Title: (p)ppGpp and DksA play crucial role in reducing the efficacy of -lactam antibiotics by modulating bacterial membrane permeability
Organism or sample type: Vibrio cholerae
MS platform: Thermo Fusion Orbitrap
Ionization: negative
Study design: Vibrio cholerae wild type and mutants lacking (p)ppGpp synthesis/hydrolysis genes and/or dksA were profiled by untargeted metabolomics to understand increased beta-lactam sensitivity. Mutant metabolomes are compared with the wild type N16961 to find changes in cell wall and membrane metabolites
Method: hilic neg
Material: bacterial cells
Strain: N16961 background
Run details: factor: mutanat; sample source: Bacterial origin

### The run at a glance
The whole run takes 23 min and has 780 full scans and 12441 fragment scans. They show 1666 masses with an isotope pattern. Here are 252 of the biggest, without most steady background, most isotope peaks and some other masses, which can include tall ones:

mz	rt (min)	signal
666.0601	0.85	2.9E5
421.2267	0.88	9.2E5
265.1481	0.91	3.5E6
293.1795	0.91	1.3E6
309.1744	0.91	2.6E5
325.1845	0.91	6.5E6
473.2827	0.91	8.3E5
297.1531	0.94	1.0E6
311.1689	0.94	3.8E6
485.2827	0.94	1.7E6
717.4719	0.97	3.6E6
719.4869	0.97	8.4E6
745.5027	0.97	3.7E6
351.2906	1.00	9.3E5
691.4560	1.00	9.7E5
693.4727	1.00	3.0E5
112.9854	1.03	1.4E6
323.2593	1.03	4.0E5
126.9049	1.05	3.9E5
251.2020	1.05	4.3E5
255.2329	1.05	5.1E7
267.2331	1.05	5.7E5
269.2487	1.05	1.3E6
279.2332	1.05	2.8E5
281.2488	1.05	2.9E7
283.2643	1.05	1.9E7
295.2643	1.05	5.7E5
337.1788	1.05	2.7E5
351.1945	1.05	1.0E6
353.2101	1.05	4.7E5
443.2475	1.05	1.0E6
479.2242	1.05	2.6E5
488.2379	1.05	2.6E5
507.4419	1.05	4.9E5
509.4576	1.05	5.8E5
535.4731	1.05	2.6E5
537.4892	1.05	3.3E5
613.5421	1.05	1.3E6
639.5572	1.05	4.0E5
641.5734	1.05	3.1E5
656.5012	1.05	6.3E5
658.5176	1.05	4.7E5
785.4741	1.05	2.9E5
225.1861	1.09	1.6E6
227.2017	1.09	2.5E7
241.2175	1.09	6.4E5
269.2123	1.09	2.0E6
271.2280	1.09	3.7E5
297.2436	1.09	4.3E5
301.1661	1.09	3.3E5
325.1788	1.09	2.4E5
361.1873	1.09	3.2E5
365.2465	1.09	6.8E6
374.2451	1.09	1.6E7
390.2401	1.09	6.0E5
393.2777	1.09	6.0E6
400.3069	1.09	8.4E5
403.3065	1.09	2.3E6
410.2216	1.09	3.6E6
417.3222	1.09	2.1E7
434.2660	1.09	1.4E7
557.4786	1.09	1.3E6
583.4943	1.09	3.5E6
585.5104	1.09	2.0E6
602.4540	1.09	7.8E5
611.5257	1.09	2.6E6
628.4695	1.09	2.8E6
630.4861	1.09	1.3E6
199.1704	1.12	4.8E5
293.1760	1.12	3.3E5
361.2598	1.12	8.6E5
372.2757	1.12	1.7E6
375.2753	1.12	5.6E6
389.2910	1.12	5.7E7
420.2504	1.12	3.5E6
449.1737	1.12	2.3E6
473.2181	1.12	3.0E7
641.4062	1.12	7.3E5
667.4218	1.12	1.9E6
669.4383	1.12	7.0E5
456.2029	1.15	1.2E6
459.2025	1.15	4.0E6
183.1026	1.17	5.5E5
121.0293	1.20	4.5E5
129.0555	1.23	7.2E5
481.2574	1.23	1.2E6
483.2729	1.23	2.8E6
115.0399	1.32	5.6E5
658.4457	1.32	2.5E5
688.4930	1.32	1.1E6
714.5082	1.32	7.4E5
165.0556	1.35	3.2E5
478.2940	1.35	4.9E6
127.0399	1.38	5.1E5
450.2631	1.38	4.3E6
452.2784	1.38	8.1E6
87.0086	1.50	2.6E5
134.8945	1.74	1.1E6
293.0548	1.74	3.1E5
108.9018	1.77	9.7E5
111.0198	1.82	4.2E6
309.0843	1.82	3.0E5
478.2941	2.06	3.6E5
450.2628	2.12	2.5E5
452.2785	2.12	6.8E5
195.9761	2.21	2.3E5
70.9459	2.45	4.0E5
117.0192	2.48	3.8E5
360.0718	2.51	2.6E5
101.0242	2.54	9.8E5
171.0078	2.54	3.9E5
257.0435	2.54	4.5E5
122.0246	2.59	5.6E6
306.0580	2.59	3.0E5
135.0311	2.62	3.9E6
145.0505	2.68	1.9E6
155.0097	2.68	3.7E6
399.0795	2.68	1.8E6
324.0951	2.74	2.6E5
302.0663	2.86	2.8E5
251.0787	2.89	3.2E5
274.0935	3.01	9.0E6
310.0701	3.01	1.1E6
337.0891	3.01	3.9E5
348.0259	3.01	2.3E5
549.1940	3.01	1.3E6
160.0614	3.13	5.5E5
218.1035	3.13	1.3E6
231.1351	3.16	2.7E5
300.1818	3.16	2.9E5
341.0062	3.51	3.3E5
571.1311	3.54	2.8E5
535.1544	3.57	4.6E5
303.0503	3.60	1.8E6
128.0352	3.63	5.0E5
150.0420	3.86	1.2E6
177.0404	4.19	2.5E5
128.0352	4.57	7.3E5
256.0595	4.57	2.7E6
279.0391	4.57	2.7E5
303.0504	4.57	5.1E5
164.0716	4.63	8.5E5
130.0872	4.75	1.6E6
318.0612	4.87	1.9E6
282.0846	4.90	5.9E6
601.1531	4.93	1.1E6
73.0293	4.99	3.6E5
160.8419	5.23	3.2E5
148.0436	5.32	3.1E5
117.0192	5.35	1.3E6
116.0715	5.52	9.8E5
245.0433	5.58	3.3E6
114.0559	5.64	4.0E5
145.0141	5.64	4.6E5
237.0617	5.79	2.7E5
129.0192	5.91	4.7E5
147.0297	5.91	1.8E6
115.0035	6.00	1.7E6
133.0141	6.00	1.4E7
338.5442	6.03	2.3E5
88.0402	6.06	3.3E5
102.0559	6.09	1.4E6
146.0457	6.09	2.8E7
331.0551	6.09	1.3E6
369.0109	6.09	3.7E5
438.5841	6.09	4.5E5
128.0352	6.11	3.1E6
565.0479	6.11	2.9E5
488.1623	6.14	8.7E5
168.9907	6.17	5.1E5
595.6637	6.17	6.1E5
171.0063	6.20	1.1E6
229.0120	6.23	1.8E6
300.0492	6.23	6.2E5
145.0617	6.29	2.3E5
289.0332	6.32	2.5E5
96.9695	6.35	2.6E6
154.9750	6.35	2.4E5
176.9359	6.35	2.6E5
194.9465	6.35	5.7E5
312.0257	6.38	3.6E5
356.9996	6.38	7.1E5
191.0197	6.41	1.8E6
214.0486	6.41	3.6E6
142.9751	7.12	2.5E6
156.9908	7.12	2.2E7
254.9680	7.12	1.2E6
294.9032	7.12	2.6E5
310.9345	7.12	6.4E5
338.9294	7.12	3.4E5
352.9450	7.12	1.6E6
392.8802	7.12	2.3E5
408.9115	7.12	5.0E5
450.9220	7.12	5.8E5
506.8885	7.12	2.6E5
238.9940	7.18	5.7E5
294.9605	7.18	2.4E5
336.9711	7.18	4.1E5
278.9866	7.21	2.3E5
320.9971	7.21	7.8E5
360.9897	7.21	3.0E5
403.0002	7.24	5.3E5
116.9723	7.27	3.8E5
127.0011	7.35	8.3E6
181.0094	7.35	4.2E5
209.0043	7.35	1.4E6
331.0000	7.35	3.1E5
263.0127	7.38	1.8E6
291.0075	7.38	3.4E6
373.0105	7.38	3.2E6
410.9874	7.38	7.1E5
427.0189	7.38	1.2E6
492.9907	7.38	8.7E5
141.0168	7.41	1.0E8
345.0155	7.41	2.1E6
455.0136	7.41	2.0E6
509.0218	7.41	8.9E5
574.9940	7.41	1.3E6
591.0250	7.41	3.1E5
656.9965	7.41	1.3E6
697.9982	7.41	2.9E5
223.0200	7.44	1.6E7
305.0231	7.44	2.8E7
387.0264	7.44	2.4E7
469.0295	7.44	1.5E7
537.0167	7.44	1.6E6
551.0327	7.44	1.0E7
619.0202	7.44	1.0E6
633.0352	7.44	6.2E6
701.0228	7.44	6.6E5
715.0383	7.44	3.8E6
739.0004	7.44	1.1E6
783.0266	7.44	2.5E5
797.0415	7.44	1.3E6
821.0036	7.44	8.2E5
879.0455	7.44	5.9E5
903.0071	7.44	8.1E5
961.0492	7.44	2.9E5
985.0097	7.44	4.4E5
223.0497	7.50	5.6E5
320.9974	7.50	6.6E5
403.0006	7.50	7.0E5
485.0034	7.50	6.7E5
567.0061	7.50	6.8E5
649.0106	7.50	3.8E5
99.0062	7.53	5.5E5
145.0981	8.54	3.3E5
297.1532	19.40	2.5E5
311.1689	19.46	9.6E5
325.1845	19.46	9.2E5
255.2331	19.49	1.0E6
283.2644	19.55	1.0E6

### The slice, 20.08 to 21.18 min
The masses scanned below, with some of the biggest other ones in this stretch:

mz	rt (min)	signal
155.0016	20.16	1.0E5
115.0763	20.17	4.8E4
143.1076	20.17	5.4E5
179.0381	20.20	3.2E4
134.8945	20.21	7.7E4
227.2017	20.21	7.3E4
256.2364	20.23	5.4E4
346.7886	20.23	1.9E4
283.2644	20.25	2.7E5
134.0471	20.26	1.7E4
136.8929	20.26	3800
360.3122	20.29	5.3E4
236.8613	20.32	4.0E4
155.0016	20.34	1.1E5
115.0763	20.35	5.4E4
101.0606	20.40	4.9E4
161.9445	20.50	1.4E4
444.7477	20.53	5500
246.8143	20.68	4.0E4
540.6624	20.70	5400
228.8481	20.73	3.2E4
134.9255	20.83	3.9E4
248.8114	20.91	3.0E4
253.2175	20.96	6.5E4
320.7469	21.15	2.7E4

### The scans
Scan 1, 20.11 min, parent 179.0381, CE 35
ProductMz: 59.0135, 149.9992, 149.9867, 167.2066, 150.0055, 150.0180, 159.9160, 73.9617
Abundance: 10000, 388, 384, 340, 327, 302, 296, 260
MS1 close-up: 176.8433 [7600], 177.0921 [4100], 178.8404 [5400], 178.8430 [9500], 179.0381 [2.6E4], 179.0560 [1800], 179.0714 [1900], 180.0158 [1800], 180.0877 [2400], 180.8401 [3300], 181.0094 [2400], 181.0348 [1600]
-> Ion C6H11O4S-, likely [M-H]- of C6H12O4S; structure open. A better scan would help confirm this. Confidence 0.84.
Peak assignments:
  m/z 59.0135 C2H3O2-

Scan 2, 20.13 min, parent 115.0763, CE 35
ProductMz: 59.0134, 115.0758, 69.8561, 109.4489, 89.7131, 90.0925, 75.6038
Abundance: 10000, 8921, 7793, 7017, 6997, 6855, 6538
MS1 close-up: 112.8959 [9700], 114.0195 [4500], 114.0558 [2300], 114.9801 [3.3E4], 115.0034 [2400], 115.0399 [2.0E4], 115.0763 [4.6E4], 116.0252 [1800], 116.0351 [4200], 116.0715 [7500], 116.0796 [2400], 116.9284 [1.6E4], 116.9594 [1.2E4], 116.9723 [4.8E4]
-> Ion formula probably C6H11O2-. A better scan would help confirm this. Much of the strong signal is not assigned to this ion. The spectrum may be mixed.

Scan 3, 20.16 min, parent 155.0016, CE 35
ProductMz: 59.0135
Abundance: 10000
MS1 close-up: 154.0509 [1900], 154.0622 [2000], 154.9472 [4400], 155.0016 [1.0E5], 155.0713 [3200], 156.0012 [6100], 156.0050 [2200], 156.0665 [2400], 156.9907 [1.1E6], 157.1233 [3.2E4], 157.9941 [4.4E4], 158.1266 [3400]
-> Ion formula probably C3H7O5S-. The call may need more than this one scan. Confidence 0.80.
Peak assignments:
  m/z 59.0135 C2H3O2- loss of CH4O3S
Chance of each structure for C3H8O5S [M-H]-:
  LLQ, O=S(=O)(O)CC(O)CO (0.45)
  2,2-dihydroxypropane-1-sulfonic acid, CC(O)(O)CS(=O)(=O)O (0.03)
  something else (0.52)

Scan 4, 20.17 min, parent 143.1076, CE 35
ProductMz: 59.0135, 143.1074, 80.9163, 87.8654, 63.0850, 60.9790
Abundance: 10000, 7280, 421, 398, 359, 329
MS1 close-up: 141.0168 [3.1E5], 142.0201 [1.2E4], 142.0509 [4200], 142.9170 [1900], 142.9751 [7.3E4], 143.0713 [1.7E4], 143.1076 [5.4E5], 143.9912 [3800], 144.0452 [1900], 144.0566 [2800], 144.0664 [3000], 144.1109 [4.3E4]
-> Ion C8H15O2-, likely [M-H]- of C8H16O2; structure open. Confidence 0.79.
Peak assignments:
  m/z 59.0135 C2H3O2- loss of C6H12
  m/z 143.1074 C8H15O2- precursor
Chance of each structure for C8H16O2 [M-H]-:
  Hexyl acetate, CCCCCCOC(C)=O (0.25)
  something else (0.75)

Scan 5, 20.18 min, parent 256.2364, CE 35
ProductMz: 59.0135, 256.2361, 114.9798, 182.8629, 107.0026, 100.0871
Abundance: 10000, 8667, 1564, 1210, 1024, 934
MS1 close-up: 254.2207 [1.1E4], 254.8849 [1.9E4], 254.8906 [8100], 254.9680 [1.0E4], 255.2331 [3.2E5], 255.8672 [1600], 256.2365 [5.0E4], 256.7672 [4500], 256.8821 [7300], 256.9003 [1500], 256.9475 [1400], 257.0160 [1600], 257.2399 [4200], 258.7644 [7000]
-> Ion C16H31O2-, likely [M-H]- of C16H32O2; structure open. What was isolated is the M+1 isotope of that ion. Confidence 0.81.

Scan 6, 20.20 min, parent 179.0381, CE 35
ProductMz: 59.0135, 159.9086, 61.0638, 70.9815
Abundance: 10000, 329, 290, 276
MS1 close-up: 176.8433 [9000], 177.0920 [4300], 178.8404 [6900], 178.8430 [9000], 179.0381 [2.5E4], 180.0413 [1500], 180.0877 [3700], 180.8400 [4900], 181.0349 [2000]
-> Ion C6H11O4S-, likely [M-H]- of C6H12O4S; structure open. A better scan would help confirm this. Confidence 0.84.
Peak assignments:
  m/z 59.0135 C2H3O2-

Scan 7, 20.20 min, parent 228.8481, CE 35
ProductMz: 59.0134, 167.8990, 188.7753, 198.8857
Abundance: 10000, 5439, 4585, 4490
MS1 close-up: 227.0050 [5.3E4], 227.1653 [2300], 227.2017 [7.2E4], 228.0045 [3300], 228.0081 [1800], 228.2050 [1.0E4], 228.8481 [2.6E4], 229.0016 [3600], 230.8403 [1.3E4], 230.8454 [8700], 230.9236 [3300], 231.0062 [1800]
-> Reads as inorganic or metal-containing ion. Confidence 0.65.

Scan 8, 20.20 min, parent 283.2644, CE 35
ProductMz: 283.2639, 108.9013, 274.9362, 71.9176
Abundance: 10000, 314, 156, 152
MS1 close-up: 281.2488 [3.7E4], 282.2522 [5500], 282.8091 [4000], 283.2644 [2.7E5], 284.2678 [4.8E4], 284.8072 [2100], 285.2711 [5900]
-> Ion formula probably C18H35O2-.

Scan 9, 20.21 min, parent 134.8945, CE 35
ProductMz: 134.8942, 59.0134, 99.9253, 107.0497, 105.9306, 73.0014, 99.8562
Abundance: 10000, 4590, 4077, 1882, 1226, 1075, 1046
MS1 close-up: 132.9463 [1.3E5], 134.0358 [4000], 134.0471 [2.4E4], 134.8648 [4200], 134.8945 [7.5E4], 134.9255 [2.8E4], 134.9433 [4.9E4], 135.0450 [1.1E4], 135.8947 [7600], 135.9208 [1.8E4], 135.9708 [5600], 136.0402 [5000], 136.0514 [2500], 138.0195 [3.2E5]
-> No annotation. The spectrum may be mixed.

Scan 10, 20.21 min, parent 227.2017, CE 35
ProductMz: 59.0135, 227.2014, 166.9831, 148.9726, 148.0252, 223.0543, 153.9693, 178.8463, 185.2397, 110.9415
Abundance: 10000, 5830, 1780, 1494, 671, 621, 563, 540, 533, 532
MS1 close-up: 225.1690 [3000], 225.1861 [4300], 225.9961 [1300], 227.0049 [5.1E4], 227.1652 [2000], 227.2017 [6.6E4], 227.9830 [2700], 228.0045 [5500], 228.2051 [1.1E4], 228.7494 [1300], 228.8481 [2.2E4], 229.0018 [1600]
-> Ion C14H27O2-, likely [M-H]- of C14H28O2; structure open. A better scan would help confirm this. Confidence 0.70.
Peak assignments:
  m/z 59.0135 C2H3O2-
  m/z 227.2014 C14H27O2- precursor
Chance of each structure for C14H28O2 [M-H]-:
  Dodecyl acetate, CCCCCCCCCCCCOC(C)=O (0.22)
  something else (0.78)

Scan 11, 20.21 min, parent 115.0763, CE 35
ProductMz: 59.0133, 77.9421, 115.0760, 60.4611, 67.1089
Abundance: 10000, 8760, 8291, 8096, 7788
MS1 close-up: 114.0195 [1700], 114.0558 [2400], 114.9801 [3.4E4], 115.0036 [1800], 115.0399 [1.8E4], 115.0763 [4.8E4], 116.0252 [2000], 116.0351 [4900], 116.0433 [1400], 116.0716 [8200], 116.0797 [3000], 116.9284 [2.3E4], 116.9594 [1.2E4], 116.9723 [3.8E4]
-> Ion formula C6H11O2-; adduct and structure open. A better scan would help confirm this. Much of the strong signal is not assigned to this ion. The spectrum may be mixed.

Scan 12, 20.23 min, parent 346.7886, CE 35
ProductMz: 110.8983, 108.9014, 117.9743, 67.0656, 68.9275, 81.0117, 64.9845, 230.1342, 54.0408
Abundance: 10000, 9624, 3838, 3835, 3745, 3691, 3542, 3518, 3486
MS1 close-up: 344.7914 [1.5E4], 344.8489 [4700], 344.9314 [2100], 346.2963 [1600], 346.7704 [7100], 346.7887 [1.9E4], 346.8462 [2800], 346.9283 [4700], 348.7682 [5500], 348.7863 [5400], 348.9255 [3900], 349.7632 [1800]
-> Reads as inorganic or metal-containing ion. Confidence 0.65.

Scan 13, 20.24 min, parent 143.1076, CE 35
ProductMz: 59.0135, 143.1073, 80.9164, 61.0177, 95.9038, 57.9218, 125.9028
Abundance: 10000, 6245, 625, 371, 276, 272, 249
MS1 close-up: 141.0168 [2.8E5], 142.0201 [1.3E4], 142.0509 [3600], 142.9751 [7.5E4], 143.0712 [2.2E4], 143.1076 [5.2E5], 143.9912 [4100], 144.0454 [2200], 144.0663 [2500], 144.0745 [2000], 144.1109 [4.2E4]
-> Ion C8H15O2-, likely [M-H]- of C8H16O2; structure open. Confidence 0.85.
Peak assignments:
  m/z 59.0135 C2H3O2- loss of C6H12
  m/z 143.1073 C8H15O2- precursor
Chance of each structure for C8H16O2 [M-H]-:
  octanoate, CCCCCCCC(=O)O (0.27)
  Hexyl acetate, CCCCCCOC(C)=O (0.06)
  something else (0.67)

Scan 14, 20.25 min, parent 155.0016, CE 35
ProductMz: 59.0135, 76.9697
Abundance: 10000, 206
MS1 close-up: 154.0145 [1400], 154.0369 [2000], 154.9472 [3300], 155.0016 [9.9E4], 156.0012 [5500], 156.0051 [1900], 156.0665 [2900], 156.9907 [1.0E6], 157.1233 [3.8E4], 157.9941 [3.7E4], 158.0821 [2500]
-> Ion formula probably C3H7O5S-. The call may need more than this one scan. Confidence 0.78.
Peak assignments:
  m/z 59.0135 C2H3O2- loss of CH4O3S
Chance of each structure for C3H8O5S [M-H]-:
  LLQ, O=S(=O)(O)CC(O)CO (0.45)
  2,2-dihydroxypropane-1-sulfonic acid, CC(O)(O)CS(=O)(=O)O (0.03)
  something else (0.52)

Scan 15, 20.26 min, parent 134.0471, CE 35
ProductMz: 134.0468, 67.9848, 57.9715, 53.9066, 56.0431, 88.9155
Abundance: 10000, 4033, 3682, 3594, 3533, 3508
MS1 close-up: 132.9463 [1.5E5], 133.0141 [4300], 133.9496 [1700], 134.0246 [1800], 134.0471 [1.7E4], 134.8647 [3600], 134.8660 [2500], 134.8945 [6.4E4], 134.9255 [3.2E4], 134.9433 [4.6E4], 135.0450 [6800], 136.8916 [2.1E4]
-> Ion formula C5H4N5-; adduct and structure open. A better scan would help confirm this. Much of the strong signal is not assigned to this ion.

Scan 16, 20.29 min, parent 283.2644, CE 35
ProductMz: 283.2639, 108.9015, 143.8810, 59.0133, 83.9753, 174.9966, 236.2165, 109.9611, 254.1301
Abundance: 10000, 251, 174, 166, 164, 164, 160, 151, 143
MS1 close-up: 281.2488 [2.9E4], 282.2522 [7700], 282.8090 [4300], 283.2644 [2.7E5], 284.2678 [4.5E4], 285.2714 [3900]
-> Ion formula C18H35O2-; adduct and structure open.

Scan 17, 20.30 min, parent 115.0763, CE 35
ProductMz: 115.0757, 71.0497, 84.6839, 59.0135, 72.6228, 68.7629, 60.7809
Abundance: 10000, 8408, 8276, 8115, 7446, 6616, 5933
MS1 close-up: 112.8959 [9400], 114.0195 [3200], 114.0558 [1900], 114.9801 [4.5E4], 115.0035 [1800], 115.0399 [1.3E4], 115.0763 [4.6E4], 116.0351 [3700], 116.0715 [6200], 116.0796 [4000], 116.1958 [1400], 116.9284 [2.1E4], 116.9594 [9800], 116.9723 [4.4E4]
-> Ion C6H11O2-, likely [M-H]- of C6H12O2; structure open. Much of the strong signal is not assigned to this ion. The spectrum may be mixed.

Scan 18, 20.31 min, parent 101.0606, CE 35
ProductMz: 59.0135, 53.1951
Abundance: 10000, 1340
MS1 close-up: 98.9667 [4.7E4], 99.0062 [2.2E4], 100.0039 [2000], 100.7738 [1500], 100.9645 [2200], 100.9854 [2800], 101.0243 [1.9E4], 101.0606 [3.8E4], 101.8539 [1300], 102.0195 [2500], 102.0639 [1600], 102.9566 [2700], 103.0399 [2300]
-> Ion C5H9O2-, likely [M-H]- of C5H10O2; structure open. A better scan would help confirm this. Confidence 0.74.
Peak assignments:
  m/z 59.0135 C2H3O2- loss of C3H6

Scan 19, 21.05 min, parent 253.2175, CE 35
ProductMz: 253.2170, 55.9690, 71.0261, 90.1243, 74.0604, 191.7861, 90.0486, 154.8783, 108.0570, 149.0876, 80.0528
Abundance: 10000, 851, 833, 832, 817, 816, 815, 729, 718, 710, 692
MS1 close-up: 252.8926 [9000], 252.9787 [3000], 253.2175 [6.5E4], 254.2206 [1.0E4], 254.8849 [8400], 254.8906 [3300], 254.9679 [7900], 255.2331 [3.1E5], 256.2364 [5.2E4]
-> Ion formula probably C16H29O2-.

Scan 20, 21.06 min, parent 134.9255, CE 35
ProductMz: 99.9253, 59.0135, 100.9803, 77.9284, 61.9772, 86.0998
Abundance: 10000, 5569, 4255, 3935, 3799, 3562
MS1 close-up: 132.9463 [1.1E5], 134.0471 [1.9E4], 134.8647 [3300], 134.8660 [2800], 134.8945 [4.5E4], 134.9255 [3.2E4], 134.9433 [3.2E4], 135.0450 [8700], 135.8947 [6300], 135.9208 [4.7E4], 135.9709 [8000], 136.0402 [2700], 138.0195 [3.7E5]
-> Reads as inorganic or metal-containing ion. Confidence 0.65. The spectrum may be mixed.

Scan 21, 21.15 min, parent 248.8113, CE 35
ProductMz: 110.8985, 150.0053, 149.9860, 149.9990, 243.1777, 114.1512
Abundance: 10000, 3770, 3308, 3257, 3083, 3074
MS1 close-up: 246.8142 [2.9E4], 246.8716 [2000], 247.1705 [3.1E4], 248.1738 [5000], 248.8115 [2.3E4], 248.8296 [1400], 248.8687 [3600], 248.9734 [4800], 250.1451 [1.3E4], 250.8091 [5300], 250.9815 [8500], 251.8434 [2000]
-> Reads as inorganic or metal-containing ion. A better scan would help confirm this. Confidence 0.78.

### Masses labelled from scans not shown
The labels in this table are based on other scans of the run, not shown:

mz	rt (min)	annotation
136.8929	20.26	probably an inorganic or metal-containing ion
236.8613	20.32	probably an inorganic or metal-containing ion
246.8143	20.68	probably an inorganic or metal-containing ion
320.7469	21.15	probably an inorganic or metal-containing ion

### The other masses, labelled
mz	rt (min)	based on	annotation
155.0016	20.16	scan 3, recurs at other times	tentatively C3H7O5S- (perhaps background, or a peak's tail)
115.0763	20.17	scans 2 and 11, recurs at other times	tentatively C6H11O2- (the spectrum may be mixed) (perhaps background, or a peak's tail)
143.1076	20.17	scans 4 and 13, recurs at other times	probably C8H16O2 [M-H]- (perhaps background, or a peak's tail)
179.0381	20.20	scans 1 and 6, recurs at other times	probably C6H12O4S [M-H]- (perhaps background, or a peak's tail)
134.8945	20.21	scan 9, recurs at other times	unknown (perhaps background, or a peak's tail)
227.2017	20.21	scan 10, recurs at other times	probably C14H28O2 [M-H]- (perhaps background, or a peak's tail)
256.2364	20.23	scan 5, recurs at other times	perhaps an isotope peak of C16H31O2- (perhaps background, or a peak's tail)
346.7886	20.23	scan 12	probably an inorganic or metal-containing ion
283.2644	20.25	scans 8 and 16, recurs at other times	tentatively C18H35O2- (perhaps background, or a peak's tail)
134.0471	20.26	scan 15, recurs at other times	probably C5H4N5- (the spectrum may be mixed) (perhaps background, or a peak's tail)
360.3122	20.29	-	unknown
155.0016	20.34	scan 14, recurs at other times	tentatively C3H7O5S- (perhaps background, or a peak's tail)
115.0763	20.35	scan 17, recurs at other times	probably C6H12O2 [M-H]- (the spectrum may be mixed) (perhaps background, or a peak's tail)
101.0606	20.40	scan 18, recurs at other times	probably C5H10O2 [M-H]- (perhaps background, or a peak's tail)
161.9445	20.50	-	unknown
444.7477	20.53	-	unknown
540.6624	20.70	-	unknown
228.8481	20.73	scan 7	probably an inorganic or metal-containing ion
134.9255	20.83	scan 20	probably an inorganic or metal-containing ion
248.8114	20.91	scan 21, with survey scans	probably an isotope peak of 246.8143
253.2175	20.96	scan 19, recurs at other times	tentatively C16H29O2- (perhaps background, or a peak's tail)